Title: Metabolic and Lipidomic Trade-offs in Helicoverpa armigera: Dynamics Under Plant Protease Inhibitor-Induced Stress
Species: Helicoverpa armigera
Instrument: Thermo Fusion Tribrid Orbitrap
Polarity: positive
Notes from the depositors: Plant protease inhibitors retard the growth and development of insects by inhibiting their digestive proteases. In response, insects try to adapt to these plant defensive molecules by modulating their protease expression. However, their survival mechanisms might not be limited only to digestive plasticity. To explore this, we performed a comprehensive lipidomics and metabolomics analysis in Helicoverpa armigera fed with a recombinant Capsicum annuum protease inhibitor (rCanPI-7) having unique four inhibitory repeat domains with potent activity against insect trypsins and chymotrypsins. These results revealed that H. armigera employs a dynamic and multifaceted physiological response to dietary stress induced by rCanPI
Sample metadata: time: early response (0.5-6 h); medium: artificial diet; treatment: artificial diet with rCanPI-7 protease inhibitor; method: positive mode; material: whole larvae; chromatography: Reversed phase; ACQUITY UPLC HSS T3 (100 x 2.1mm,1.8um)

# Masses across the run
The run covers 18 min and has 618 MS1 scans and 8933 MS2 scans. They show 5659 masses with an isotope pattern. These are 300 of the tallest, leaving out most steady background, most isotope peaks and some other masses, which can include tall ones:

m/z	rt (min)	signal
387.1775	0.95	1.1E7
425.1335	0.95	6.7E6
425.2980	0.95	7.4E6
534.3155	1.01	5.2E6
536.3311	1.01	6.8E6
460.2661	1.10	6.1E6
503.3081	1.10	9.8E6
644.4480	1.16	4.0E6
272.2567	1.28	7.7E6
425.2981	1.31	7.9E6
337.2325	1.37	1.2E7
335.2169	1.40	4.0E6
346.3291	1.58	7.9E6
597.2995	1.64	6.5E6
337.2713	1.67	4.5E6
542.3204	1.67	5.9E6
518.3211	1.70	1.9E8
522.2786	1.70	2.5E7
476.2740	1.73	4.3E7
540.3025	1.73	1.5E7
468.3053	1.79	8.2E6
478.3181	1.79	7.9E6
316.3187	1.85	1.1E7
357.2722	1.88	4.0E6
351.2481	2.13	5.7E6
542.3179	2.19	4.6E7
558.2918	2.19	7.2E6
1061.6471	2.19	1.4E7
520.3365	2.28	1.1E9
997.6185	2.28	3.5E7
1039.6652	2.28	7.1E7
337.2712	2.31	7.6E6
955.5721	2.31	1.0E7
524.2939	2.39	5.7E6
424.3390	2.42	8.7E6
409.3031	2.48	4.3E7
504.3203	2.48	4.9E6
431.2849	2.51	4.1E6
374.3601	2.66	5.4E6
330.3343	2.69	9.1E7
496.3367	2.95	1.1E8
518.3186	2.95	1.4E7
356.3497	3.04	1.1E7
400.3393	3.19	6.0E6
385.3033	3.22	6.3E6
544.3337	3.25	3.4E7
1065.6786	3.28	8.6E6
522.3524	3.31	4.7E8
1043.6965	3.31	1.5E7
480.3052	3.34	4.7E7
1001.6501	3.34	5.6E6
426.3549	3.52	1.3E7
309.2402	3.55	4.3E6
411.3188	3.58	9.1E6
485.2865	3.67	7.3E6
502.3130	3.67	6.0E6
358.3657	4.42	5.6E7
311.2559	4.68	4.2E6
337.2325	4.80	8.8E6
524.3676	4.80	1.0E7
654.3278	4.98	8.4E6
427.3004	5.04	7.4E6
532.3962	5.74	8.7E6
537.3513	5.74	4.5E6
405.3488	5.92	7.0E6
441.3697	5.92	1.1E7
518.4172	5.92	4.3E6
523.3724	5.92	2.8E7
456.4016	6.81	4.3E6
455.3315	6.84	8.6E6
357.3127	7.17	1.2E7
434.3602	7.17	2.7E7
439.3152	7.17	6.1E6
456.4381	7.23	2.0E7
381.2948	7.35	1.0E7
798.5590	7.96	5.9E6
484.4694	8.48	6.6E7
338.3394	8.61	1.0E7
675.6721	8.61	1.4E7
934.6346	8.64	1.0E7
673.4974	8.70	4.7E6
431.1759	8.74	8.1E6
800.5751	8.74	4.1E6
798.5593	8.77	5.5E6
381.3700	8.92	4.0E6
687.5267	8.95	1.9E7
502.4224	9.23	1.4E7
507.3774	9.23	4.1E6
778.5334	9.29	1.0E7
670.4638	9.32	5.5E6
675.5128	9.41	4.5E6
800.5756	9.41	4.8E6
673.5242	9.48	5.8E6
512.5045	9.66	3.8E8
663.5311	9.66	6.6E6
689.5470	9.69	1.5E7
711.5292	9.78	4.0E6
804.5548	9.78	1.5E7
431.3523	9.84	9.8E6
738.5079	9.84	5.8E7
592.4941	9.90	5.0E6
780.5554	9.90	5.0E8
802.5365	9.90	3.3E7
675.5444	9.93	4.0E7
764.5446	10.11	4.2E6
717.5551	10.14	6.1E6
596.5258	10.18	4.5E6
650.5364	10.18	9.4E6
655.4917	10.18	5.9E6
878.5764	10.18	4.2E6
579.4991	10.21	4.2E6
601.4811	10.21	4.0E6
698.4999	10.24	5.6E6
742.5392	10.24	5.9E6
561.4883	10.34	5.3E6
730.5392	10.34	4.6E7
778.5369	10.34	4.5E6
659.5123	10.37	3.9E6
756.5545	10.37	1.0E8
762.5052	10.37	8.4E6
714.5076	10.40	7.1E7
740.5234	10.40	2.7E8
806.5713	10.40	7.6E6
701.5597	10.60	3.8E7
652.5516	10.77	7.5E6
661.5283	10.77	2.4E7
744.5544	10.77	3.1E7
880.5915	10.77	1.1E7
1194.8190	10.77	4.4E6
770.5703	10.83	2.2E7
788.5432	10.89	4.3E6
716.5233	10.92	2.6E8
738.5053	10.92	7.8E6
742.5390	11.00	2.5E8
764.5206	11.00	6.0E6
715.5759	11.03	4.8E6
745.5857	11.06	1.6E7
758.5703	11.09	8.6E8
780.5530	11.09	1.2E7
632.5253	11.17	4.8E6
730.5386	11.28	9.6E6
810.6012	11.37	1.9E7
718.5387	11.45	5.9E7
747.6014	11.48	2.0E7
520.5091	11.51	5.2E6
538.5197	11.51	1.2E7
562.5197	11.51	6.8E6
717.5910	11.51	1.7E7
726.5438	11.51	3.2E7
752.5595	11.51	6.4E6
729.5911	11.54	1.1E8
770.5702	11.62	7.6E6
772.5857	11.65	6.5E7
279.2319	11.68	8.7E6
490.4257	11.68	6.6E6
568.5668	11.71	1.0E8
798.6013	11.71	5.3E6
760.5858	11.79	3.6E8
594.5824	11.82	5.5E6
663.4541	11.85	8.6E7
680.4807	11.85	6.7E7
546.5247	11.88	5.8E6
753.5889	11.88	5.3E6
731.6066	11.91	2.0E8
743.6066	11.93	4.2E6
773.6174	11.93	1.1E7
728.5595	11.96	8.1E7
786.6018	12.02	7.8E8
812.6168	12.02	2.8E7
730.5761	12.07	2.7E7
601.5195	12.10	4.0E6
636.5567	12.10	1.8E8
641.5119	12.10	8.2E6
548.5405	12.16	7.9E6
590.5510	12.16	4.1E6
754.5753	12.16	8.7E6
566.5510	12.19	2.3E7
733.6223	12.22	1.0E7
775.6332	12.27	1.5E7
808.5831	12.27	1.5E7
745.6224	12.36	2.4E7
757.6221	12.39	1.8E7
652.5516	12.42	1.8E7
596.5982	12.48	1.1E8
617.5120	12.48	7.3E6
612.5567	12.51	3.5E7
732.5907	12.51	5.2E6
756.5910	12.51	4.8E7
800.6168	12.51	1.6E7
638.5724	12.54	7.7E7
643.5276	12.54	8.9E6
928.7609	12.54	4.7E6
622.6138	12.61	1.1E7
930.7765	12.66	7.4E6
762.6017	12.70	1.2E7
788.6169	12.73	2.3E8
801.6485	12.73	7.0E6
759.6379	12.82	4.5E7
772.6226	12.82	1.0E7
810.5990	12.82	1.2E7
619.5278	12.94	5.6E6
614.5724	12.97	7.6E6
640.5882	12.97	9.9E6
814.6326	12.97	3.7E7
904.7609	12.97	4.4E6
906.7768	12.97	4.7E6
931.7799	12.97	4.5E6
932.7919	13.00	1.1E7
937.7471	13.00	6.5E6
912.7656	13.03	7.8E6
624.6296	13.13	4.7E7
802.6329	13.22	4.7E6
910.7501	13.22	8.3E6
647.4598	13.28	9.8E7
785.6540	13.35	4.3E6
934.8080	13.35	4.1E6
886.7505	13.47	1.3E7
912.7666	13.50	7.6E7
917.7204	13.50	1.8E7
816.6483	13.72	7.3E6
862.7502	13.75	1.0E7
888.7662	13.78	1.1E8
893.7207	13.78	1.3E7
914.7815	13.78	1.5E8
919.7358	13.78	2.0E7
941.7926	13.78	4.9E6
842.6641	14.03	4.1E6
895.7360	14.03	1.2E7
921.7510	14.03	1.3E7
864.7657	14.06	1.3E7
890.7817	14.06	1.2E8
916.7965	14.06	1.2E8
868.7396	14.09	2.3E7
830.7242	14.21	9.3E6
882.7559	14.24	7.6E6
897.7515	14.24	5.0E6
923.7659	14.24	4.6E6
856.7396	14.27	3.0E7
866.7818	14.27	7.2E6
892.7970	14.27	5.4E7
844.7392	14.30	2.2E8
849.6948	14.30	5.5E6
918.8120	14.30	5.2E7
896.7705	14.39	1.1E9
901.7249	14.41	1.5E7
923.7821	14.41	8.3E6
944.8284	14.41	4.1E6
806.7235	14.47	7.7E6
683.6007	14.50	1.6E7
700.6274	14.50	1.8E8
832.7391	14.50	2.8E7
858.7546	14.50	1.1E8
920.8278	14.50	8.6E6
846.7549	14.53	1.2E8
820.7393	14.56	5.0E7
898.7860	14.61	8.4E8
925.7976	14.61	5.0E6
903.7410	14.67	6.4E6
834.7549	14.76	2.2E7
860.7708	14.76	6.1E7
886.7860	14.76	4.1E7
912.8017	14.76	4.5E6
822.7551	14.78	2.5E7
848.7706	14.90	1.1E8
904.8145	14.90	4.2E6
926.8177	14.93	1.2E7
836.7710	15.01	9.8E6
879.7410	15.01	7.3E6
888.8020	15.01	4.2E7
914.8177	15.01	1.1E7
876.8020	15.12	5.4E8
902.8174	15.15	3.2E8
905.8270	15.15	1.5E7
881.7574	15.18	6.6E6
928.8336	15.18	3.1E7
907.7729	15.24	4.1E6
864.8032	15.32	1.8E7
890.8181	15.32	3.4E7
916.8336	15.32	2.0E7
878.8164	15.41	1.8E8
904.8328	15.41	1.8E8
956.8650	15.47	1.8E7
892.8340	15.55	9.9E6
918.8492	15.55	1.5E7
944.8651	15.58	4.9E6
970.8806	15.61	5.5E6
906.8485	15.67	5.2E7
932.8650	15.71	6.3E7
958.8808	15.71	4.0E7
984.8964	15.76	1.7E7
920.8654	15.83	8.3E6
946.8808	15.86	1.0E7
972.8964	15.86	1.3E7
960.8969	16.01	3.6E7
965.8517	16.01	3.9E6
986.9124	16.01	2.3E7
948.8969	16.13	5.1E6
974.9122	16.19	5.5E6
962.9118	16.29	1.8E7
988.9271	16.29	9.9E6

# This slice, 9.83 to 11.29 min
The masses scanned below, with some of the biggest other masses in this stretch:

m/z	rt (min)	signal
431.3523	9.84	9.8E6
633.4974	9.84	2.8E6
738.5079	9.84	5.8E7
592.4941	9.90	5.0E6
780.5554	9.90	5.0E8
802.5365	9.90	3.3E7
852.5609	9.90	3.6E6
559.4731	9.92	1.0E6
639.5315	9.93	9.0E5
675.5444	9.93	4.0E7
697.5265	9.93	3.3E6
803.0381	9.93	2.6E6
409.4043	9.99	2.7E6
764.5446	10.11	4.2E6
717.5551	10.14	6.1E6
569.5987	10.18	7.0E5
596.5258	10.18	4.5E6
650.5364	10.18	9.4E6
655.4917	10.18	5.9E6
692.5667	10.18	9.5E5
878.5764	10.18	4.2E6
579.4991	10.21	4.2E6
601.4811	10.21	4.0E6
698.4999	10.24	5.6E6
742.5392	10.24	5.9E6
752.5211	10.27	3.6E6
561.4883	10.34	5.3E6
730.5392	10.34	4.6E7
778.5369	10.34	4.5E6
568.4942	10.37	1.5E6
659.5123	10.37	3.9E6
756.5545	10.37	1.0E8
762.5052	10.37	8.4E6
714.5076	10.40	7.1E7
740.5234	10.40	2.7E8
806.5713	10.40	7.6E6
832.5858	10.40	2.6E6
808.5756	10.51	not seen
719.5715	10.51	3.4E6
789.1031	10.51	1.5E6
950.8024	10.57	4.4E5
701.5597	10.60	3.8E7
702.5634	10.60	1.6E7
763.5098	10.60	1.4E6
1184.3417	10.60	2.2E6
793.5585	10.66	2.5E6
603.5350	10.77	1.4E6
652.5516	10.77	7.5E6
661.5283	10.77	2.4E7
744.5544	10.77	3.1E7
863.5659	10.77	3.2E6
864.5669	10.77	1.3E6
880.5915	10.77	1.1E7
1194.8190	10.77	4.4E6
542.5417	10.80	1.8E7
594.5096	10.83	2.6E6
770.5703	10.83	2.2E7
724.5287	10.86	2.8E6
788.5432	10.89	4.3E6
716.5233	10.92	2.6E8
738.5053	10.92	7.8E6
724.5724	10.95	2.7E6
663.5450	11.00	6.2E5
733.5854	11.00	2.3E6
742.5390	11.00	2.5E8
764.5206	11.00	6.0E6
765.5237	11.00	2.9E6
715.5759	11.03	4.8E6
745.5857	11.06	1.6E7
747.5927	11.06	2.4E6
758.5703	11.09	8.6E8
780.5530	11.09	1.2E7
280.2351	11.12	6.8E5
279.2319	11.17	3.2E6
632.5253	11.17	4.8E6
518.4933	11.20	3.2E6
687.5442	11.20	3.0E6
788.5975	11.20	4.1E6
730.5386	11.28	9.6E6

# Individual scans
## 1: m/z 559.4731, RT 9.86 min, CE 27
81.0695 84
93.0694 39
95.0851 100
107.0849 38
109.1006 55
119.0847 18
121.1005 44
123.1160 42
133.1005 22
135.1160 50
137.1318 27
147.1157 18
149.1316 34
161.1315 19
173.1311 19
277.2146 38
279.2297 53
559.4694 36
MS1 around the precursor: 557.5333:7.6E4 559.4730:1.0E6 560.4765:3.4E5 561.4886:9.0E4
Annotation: Ion formula probably C36H63O4+. Confidence 0.82.
Peak formulas, by exact mass: 81.0695 = C6H9+; 93.0694 = C7H9+; 95.0851 = C7H11+; 107.0849 = C8H11+; 109.1006 = C8H13+; 119.0847 = C9H11+; 121.1005 = C9H13+; 123.1160 = C9H15+; 133.1005 = C10H13+; 135.1160 = C10H15+; 137.1318 = C10H17+; 147.1157 = C11H15+; 149.1316 = C11H17+; 161.1315 = C12H17+; 173.1311 = C13H17+; 277.2146 = C18H29O2+; 279.2297 = C18H31O2+; 559.4694 = precursor

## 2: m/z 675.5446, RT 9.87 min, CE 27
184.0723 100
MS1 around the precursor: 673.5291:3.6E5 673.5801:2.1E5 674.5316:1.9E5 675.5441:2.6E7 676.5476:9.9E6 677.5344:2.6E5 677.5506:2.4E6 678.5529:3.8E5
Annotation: C37H76N2O6P+; most likely C37H75N2O6P as [M+H]+. No structure assigned. Confidence 0.96.
Peak formulas, by exact mass: 184.0723 = C5H15NO4P+

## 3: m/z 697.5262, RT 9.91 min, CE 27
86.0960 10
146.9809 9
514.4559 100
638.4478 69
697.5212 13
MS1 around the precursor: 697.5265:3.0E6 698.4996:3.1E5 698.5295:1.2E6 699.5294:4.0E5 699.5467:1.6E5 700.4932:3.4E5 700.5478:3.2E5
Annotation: Elutes with scan 2, and together they fit one molecule, C37H75N2O6P, as [M+H]+ there and [M+Na]+ here. [M+Na]+ of SM 32:1;O2, C37H75N2O6P. Confidence 0.97.
Peak formulas, by exact mass: 86.0960 = C5H12N+; 146.9809 = C2H5NaO4P+; 638.4478 = C34H66NNaO6P+ loss of C3H9N; 697.5212 = precursor

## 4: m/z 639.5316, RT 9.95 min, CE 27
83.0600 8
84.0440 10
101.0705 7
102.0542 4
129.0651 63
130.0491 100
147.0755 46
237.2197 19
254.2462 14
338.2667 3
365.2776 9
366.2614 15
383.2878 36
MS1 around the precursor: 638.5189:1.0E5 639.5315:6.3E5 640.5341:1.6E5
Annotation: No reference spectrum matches. Formula: undetermined. Low-mass fragments fit 130.0491 C5H8NO3+, 101.0705 C4H9N2O+, 84.0440 C4H6NO+, 83.0600 C4H7N2+.

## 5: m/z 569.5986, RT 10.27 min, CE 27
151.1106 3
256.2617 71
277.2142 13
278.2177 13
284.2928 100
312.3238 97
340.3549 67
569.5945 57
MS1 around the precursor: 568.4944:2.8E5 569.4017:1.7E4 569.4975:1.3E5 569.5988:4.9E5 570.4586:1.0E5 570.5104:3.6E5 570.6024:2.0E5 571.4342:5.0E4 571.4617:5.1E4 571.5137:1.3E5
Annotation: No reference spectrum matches. Tentative formulas, best first: C36H77N2O2+ 0.25.

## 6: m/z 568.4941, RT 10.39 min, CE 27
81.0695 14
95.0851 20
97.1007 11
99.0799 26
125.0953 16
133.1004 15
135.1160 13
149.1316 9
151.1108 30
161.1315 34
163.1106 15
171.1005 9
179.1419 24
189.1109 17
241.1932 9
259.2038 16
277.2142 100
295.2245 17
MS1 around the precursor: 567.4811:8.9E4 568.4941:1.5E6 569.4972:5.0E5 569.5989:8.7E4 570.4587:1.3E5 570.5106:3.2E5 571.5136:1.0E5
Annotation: Ion formula probably C34H66NO5+. Confidence 0.69.
Peak formulas, by exact mass: 81.0695 = C6H9+; 95.0851 = C7H11+; 97.1007 = C7H13+; 99.0799 = C6H11O+; 125.0953 = C8H13O+; 133.1004 = C10H13+; 135.1160 = C10H15+; 149.1316 = C11H17+; 151.1108 = C10H15O+; 161.1315 = C12H17+; 163.1106 = C11H15O+; 171.1005 = C9H15O3+; 179.1419 = C12H19O+; 189.1109 = C9H17O4+; 241.1932 = C18H25+; 259.2038 = C18H27O+; 277.2142 = C18H29O2+; 295.2245 = C18H31O3+

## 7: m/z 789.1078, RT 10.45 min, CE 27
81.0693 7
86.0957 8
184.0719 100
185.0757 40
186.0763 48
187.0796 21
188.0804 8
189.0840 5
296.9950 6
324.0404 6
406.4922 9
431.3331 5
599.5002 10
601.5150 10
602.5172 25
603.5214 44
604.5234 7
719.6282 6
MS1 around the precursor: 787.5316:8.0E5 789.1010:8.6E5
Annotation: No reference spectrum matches. Formula: undetermined. Low-mass fragments fit 86.0957 C5H12N+, 81.0693 C6H9+.

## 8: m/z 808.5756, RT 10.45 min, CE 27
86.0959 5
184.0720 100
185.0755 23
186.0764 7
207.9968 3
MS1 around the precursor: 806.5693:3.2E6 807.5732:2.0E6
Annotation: C42H83NO11P+; most likely C42H82NO11P as [M+H]+. No structure assigned. Confidence 0.86. Class: Glycerophospholipids.
Peak formulas, by exact mass: 86.0959 = C5H12N+; 184.0720 = C5H15NO4P+

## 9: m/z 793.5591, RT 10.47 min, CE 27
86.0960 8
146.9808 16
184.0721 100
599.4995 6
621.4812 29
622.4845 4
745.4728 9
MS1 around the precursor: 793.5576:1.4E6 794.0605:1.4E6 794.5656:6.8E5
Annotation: Reads as multiply charged ion. Another ion of the same compound would help confirm this. Confidence 0.90.

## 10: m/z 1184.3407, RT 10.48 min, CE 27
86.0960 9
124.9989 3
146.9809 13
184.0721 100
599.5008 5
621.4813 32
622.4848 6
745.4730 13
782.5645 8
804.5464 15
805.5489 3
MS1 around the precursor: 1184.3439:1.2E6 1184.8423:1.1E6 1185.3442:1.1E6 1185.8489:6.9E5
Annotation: Reads as multiply charged ion. Another ion of the same compound would help confirm this. Confidence 0.90.

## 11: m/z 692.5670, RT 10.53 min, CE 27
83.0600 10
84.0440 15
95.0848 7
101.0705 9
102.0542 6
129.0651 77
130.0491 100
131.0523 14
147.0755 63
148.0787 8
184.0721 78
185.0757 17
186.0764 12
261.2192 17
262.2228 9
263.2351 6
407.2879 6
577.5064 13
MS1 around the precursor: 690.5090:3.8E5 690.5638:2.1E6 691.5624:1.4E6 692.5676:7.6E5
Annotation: Ion formula probably C37H79N3O6P+. Another ion of the same compound would help confirm this. Confidence 0.63.
Peak formulas, by exact mass: 83.0600 = C4H7N2+; 84.0440 = C4H6NO+; 95.0848 = C7H11+; 101.0705 = C4H9N2O+; 102.0542 = C4H8NO2+; 129.0651 = C5H9N2O2+; 130.0491 = C5H8NO3+; 147.0755 = C5H11N2O3+; 261.2192 = C18H29O+; 263.2351 = C18H31O+; 407.2879 = C21H44O5P+

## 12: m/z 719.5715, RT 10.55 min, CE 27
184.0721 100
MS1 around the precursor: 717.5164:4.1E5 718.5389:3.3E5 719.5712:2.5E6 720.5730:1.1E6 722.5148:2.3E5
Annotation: C39H80N2O7P+; most likely C39H79N2O7P as [M+H]+. No structure assigned. Confidence 0.85.
Peak formulas, by exact mass: 184.0721 = C5H15NO4P+

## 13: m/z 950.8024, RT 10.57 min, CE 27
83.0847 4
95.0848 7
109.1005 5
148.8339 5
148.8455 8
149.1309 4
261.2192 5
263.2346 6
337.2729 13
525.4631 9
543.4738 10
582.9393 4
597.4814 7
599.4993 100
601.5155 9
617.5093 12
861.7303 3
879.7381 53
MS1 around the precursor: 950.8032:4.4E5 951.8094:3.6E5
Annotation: Ion formula probably C57H108NO9+.

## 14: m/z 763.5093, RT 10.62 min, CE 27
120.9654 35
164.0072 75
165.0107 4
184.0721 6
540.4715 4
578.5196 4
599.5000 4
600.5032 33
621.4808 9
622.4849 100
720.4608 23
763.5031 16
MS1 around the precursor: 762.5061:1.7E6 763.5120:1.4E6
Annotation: Composition C41H74NNaO8P+; not identified further. Confidence 0.90. Class: Glycerophospholipids. The selected precursor is its M+1 isotope peak.

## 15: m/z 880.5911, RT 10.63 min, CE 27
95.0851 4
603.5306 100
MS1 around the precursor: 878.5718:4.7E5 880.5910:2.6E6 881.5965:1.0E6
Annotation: PI 36:2, C45H83O13P, [M+NH4]+; phosphatidylinositol by its class-specific fragments.
Peak formulas, by exact mass: 603.5306 = C39H71O4+

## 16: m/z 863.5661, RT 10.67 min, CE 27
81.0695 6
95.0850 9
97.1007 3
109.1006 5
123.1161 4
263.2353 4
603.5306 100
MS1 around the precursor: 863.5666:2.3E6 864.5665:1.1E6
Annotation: Elutes with scan 15, and together they fit one molecule, C45H83O13P, as [M+NH4]+ there and [M+H]+ here. Tentatively the lipid PI 36:2 (C45H83O13P, [M+H]+). Confidence 0.57.
Peak formulas, by exact mass: 81.0695 = C6H9+; 95.0850 = C7H11+; 109.1006 = C8H13+; 123.1161 = C9H15+; 263.2353 = C18H31O+; 603.5306 = C39H71O4+

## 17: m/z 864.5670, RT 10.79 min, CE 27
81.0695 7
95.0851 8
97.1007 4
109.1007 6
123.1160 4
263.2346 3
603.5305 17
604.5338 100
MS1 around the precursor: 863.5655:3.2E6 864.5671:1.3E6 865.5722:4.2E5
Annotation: Tentatively the lipid PI 36:2 (C45H83O13P, [M+H]+). The selected precursor is its M+1 isotope peak. Confidence 0.53.

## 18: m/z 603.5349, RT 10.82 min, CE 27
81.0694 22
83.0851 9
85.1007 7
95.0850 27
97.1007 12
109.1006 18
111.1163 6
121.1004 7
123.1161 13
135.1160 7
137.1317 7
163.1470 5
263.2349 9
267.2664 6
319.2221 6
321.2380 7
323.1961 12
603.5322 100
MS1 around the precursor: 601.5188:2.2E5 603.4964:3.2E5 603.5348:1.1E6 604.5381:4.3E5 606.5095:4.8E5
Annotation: C39H71O4+; most likely C39H72O5 as [M+H-H2O]+. No structure assigned. Confidence 0.86. Class: Glycerolipids.
Peak formulas, by exact mass: 81.0694 = C6H9+; 83.0851 = C6H11+; 85.1007 = C6H13+; 95.0850 = C7H11+; 97.1007 = C7H13+; 109.1006 = C8H13+; 111.1163 = C8H15+; 121.1004 = C9H13+; 123.1161 = C9H15+; 135.1160 = C10H15+; 137.1317 = C10H17+; 163.1470 = C12H19+; 263.2349 = C18H31O+; 267.2664 = C18H35O+; 321.2380 = C20H33O3+; 603.5322 = precursor

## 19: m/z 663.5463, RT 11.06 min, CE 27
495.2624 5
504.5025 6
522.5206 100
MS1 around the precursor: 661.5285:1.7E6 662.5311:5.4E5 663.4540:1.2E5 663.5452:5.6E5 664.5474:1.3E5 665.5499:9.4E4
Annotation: Probably PE-Cer 34:0;O2, C36H75N2O6P, as [M+H]+. This scan alone may not settle the call. Confidence 0.85.
Peak formulas, by exact mass: 522.5206 = C34H68NO2+

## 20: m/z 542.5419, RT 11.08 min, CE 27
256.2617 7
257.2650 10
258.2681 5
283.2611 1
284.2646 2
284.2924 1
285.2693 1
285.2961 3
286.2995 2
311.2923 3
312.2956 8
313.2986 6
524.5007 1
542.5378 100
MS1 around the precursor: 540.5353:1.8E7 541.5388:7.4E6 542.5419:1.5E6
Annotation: Ion formula probably C34H70NO3+. The selected precursor is its M+2 isotope peak.

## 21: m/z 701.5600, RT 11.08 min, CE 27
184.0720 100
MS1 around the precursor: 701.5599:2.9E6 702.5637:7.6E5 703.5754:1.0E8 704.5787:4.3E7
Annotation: C39H78N2O6P+; most likely C39H77N2O6P as [M+H]+. No structure assigned. Confidence 1.00. Class: Sphingolipids.
Peak formulas, by exact mass: 184.0720 = C5H15NO4P+

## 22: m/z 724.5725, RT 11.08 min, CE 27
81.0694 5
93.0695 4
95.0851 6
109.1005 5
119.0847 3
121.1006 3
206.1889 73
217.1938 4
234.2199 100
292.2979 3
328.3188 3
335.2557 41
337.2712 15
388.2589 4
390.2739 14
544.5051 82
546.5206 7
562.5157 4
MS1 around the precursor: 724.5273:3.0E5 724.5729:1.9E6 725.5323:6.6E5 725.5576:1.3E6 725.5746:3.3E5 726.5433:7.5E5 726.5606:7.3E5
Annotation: Probably HexCer 36:3;O2, C42H77NO8, as [M+H]+. Confidence 0.75.
Peak formulas, by exact mass: 81.0694 = C6H9+; 95.0851 = C7H11+; 109.1005 = C8H13+; 206.1889 = C14H24N+; 234.2199 = C16H28N+; 335.2557 = C21H35O3+; 337.2712 = C21H37O3+; 544.5051 = C36H66NO2+; 546.5206 = C36H68NO2+; 562.5157 = C36H68NO3+

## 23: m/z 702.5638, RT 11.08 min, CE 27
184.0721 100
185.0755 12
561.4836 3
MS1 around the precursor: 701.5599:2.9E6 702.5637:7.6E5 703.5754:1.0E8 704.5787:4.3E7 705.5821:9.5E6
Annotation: Probably SM 34:2;O2, C39H77N2O6P, as [M+H]+. The selected precursor is its M+1 isotope peak. Confidence 0.79.

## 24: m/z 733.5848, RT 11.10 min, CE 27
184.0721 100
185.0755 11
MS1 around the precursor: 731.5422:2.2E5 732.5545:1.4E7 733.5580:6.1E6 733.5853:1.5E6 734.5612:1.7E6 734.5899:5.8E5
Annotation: Tentatively the lipid SM 35:1;O3 (C40H81N2O7P, [M+H]+). Confidence 0.70. The spectrum may be mixed.
Peak formulas, by exact mass: 184.0721 = C5H15NO4P+

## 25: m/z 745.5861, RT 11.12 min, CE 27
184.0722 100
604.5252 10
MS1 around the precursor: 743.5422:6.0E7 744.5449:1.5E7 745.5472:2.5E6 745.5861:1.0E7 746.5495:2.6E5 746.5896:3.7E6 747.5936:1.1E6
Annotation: C41H82N2O7P+; most likely C41H81N2O7P as [M+H]+. No structure assigned. Confidence 0.79.
Peak formulas, by exact mass: 184.0722 = C5H15NO4P+; 604.5252 = C38H70NO4+

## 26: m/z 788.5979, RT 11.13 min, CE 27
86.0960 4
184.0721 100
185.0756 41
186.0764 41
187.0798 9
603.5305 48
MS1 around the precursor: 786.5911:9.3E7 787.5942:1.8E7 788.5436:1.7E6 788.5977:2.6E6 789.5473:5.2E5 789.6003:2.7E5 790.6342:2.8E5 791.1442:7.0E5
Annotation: Ion formula probably C42H83N3O8P+. Another ion of the same compound would help confirm this. Confidence 0.62.
Peak formulas, by exact mass: 86.0960 = C5H12N+; 186.0764 = C8H12NO4+

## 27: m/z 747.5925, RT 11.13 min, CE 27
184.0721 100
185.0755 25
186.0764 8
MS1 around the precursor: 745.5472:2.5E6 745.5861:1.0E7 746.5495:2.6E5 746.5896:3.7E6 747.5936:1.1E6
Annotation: Probably SM 36:2;O3, C41H81N2O7P, as [M+H]+. The selected precursor is its M+2 isotope peak. Confidence 0.73.

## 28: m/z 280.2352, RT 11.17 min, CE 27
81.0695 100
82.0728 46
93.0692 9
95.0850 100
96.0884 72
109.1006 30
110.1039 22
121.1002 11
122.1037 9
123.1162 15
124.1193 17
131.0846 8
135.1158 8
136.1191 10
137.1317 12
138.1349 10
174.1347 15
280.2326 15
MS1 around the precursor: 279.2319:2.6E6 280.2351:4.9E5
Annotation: Probably FA 18:3, C18H30O2, as [M+H]+. The selected precursor is its M+1 isotope peak. Confidence 0.75.

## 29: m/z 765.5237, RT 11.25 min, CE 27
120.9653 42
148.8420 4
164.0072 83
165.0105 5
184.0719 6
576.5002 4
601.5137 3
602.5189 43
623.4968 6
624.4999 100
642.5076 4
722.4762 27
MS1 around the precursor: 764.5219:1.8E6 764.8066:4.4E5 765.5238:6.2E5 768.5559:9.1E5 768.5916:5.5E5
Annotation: Composition C41H76NNaO8P+; not identified further. The selected precursor is its M+1 isotope peak. Confidence 0.96.

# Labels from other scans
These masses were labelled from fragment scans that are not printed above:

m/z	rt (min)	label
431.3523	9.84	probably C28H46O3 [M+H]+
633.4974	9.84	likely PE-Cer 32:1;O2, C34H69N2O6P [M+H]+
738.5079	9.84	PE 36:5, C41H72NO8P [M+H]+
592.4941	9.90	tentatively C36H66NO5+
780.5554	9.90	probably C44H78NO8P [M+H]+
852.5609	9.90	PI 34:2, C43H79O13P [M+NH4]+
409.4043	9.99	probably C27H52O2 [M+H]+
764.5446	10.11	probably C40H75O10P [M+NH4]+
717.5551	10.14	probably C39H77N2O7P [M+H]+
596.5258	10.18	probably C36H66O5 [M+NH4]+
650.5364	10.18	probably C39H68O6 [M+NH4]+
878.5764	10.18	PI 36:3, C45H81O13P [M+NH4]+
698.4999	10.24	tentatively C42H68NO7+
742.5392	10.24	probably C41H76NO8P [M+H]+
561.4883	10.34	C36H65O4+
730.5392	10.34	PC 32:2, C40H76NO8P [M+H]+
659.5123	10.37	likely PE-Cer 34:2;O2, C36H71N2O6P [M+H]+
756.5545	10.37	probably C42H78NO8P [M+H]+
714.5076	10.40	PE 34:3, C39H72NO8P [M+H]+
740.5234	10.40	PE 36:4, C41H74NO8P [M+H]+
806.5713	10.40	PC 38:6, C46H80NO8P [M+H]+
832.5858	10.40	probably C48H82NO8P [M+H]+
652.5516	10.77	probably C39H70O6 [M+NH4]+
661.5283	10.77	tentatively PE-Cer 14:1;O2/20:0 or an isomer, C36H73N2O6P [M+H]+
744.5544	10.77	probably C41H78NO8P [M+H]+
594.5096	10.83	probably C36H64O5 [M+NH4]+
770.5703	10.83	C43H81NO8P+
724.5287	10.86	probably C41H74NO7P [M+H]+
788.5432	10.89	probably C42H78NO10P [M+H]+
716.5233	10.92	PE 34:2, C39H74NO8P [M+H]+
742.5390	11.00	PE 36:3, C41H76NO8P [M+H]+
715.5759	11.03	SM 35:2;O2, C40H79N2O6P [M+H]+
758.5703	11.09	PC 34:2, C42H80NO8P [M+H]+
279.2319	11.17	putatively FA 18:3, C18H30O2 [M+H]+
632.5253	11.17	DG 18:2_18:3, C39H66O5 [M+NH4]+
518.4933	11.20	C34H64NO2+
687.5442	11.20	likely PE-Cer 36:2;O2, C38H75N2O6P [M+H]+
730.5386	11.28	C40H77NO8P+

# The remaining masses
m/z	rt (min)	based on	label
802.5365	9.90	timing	probably [M+Na]+ of the molecule that gives 780.5554 (C44H78NO8P)
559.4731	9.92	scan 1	tentatively C36H63O4+
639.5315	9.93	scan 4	no label
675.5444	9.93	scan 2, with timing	probably [M+H]+ of the molecule that gives 697.5265 (SM 32:1;O2)
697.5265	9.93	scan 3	SM 32:1;O2, C37H75N2O6P [M+Na]+
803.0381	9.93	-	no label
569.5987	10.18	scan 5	no label
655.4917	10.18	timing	probably [M+Na]+ of the molecule that gives 650.5364 (C39H68O6)
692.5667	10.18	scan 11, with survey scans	probably an isotope peak of 691.5630, and not the ion that its scan alone suggests
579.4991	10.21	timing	probably [M+H]+ of the molecule that gives 596.5258 (C36H66O5)
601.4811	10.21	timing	probably [M+Na]+ of the molecule that gives 596.5258 (C36H66O5)
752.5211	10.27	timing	probably [M+Na]+ of the molecule that gives 730.5392 (PC 32:2)
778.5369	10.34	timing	probably [M+Na]+ of the molecule that gives 756.5545 (C42H78NO8P)
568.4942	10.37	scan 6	tentatively C34H66NO5+
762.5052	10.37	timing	probably [M+Na]+ of the molecule that gives 740.5234 (PE 36:4)
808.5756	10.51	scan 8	probably C42H82NO11P [M+H]+ (not in the survey scan, so doubtful)
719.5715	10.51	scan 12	probably C39H79N2O7P [M+H]+
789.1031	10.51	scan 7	no label
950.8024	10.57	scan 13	tentatively C57H108NO9+
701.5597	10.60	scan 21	probably C39H77N2O6P [M+H]+
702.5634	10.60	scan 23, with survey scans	probably an isotope peak of 701.5597
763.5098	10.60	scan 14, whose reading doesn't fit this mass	no label
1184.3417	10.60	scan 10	probably a multiply charged ion
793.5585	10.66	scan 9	probably a multiply charged ion
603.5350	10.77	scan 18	probably C39H72O5 [M+H-H2O]+
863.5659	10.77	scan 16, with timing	probably [M+H]+ of the molecule that gives 880.5915 (PI 36:2)
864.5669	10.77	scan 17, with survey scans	probably an isotope peak of 863.5659
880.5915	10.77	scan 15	PI 36:2, C45H83O13P [M+NH4]+
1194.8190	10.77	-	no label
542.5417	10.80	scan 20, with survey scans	probably an isotope peak of 540.5353
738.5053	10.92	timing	probably [M+Na]+ of the molecule that gives 716.5233 (PE 34:2)
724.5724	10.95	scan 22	likely HexCer 36:3;O2, C42H77NO8 [M+H]+
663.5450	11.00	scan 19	likely PE-Cer 34:0;O2, C36H75N2O6P [M+H]+
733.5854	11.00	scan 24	tentatively SM 35:1;O3, C40H81N2O7P [M+H]+ (the spectrum may be mixed)
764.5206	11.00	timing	probably [M+Na]+ of the molecule that gives 742.5390 (PE 36:3)
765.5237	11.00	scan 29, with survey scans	probably an isotope peak of 764.5206
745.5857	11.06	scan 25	probably C41H81N2O7P [M+H]+
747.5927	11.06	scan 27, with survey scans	probably an isotope peak of 745.5857
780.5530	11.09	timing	probably [M+Na]+ of the molecule that gives 758.5703 (PC 34:2)
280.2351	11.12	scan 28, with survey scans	probably an isotope peak of 279.2319
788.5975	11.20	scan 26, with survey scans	probably an isotope peak of 784.5861, and not the ion that its scan alone suggests

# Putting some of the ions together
- At 9.90 min, 2 masses probably come from one molecule, C44H78NO8P: 780.5554 [M+H]+ and 802.5365 [M+Na]+.
- At 9.93 min, 2 masses probably come from one molecule, SM 32:1;O2 (C37H75N2O6P): 697.5265 [M+Na]+ and 675.5444 [M+H]+.
- At 10.18 min, 2 masses probably come from one molecule, C39H68O6: 650.5364 [M+NH4]+ and 655.4917 [M+Na]+.
- At 10.18 min, 3 masses probably come from one molecule, C36H66O5: 596.5258 [M+NH4]+, 579.4991 [M+H]+ and 601.4811 [M+Na]+.
- At 10.34 min, 2 masses probably come from one molecule, PC 32:2 (C40H76NO8P): 730.5392 [M+H]+ and 752.5211 [M+Na]+.
- At 10.37 min, 2 masses probably come from one molecule, C42H78NO8P: 756.5545 [M+H]+ and 778.5369 [M+Na]+.
- At 10.40 min, 2 masses probably come from one molecule, PE 36:4 (C41H74NO8P): 740.5234 [M+H]+ and 762.5052 [M+Na]+.
- At 10.77 min, 2 masses probably come from one molecule, PI 36:2 (C45H83O13P): 880.5915 [M+NH4]+ and 863.5659 [M+H]+.
- At 10.92 min, 2 masses probably come from one molecule, PE 34:2 (C39H74NO8P): 716.5233 [M+H]+ and 738.5053 [M+Na]+.
- At 11.00 min, 2 masses probably come from one molecule, PE 36:3 (C41H76NO8P): 742.5390 [M+H]+ and 764.5206 [M+Na]+.
- At 11.09 min, 2 masses probably come from one molecule, PC 34:2 (C42H80NO8P): 758.5703 [M+H]+ and 780.5530 [M+Na]+.